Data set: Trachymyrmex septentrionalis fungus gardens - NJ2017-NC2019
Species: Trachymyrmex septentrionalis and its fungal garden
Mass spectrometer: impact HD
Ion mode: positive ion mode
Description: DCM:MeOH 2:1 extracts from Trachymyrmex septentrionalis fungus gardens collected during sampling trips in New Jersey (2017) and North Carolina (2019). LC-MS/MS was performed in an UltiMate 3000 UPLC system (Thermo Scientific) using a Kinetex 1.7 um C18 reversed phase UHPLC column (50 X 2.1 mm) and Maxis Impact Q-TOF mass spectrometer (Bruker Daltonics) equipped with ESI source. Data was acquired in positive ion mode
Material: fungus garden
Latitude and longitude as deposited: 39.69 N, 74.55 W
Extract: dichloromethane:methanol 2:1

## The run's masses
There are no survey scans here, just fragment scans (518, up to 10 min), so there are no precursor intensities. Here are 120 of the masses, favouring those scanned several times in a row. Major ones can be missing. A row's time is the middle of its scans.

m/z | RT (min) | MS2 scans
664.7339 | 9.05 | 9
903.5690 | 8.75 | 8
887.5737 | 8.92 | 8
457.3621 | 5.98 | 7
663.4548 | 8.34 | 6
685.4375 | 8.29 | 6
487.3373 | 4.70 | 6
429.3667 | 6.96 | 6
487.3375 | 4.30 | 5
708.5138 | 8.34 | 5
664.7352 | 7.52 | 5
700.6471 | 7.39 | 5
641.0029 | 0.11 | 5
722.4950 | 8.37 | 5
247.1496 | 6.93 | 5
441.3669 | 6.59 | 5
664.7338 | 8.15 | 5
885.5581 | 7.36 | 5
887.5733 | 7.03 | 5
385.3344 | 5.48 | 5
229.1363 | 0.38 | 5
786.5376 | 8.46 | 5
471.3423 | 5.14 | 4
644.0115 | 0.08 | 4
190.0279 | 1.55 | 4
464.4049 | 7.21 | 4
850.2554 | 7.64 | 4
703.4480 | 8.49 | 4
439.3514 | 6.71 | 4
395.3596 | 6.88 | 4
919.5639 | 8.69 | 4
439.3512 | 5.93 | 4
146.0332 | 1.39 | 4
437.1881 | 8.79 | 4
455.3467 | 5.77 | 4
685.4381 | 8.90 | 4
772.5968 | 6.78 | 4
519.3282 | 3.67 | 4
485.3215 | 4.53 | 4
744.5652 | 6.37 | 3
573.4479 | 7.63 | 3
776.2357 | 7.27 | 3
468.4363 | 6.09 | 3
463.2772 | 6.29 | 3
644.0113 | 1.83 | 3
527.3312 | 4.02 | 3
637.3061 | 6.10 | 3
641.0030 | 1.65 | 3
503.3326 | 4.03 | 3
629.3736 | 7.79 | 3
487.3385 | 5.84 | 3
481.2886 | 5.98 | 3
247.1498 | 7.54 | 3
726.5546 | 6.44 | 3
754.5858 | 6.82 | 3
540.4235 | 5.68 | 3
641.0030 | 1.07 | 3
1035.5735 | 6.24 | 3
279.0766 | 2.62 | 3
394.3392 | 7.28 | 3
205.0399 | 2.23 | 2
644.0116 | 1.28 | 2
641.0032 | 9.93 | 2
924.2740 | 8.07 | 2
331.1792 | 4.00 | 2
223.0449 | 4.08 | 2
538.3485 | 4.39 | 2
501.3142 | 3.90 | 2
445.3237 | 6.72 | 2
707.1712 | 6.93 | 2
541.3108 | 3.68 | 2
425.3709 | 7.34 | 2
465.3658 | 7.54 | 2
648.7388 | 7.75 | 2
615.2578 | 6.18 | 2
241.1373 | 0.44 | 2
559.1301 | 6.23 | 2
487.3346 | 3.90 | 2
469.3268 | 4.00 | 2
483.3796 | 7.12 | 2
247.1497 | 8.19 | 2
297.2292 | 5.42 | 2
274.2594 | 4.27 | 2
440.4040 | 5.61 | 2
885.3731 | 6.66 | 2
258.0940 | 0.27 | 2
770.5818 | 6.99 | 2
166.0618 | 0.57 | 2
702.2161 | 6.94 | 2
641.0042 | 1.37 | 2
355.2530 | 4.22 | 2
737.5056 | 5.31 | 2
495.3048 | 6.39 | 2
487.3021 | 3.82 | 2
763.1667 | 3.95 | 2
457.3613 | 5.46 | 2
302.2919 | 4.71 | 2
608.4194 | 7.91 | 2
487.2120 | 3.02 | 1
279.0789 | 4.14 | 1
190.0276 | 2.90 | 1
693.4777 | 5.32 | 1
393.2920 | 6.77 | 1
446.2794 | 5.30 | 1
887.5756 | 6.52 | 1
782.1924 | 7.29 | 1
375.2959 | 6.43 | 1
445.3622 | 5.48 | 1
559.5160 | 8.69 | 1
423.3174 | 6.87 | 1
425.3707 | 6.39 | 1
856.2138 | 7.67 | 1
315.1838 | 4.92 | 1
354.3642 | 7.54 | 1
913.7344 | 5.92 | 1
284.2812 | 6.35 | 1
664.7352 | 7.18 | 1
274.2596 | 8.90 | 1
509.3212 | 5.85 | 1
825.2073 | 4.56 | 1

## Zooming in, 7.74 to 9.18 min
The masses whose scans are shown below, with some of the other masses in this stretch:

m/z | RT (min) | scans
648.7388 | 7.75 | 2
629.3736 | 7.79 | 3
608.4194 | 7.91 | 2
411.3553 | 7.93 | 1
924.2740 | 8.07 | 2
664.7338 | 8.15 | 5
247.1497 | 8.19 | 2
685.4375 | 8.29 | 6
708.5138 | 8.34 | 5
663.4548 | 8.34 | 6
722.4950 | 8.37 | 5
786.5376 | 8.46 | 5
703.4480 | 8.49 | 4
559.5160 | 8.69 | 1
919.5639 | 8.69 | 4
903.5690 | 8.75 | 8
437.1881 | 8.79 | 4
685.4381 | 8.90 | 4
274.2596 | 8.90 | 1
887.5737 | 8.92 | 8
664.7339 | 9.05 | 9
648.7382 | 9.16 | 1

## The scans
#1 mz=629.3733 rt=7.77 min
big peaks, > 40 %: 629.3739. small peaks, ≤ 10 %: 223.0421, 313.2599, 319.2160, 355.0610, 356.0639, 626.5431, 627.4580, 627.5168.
Best ion formula, uncertain: C38H55NaO4P+. Another ion of the same compound would help confirm this.

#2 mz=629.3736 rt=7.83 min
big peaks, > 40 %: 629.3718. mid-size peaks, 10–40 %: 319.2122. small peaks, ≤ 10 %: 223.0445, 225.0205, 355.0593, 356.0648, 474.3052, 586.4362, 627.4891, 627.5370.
Best ion formula, uncertain: C38H55NaO4P+. Another ion of the same compound would help confirm this.

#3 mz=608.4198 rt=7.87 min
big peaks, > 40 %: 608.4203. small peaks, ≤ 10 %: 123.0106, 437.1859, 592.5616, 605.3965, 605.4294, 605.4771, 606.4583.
Best ion formula, uncertain: C36H60NNaO3P+. Another ion of the same compound would help confirm this.

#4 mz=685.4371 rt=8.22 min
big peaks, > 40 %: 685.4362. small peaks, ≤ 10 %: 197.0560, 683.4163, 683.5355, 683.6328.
Composition C42H63NaO4P+; not identified further. Another ion of the same compound would help confirm this.

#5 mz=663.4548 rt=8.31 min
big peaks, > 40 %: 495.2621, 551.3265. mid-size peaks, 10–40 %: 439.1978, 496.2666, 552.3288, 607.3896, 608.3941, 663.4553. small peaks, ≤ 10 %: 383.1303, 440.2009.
Composition C42H64O4P+; not identified further. A better scan would help confirm this.

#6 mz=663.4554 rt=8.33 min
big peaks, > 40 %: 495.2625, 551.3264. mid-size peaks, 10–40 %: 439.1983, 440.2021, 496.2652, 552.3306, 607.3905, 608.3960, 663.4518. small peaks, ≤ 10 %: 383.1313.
Composition C42H64O4P+; not identified further. A better scan would help confirm this.

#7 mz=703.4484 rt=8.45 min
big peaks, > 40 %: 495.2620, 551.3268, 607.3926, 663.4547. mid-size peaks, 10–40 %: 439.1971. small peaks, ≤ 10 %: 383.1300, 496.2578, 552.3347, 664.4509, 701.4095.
Best ion formula, uncertain: C42H65NaO5P+.
Peak assignments: 663.4547: C42H64O4P+ (loss of HNaO); 607.3926: C38H56O4P+ (loss of C4H9NaO); 495.2620: C28H41NaO4P+

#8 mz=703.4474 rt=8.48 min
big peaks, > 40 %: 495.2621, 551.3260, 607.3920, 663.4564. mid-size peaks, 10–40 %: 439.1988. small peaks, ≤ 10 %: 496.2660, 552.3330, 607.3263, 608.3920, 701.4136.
Best ion formula, uncertain: C42H65NaO5P+.
Peak assignments: 607.3920: C38H56O4P+ (loss of C4H9NaO); 551.3260: C32H49NaO4P+; 495.2621: C28H41NaO4P+

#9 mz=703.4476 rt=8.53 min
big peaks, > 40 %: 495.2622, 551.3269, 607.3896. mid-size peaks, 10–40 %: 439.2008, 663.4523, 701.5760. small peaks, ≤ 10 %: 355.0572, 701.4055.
Best ion formula, uncertain: C42H65NaO5P+.
Peak assignments: 495.2622: C28H41NaO4P+; 439.2008: C24H33NaO4P+

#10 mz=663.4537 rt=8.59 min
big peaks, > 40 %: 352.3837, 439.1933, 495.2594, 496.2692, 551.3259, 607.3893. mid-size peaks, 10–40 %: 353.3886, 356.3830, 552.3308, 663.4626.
Best ion formula, uncertain: C42H64O4P+. Some main peaks are unassigned, so the spectrum may be mixed.

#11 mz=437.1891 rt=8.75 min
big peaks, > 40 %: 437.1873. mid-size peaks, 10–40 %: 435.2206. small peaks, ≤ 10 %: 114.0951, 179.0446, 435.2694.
Best ion formula, uncertain: C25H29N2O3S+. A better scan would help confirm this.

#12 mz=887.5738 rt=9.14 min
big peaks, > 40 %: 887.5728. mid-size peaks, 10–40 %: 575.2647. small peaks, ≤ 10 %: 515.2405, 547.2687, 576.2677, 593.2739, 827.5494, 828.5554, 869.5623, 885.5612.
Mass differences fit H2O to 869.5623, C2H4O2 to 827.5494.

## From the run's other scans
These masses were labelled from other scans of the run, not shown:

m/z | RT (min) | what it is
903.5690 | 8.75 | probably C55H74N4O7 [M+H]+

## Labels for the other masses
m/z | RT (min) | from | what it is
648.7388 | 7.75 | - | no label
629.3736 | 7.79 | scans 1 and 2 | tentatively C38H55NaO4P+
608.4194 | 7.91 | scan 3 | tentatively C36H60NNaO3P+
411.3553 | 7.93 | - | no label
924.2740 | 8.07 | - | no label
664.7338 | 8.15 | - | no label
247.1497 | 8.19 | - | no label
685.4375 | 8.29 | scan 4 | probably C42H63NaO4P+
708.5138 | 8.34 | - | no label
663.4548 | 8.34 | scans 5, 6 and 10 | probably C42H64O4P+
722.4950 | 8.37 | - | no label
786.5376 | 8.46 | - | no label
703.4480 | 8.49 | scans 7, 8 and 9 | tentatively C42H65NaO5P+
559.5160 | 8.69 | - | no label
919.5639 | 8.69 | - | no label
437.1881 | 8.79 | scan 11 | tentatively C25H29N2O3S+
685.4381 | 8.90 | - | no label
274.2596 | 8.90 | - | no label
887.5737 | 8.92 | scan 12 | no label
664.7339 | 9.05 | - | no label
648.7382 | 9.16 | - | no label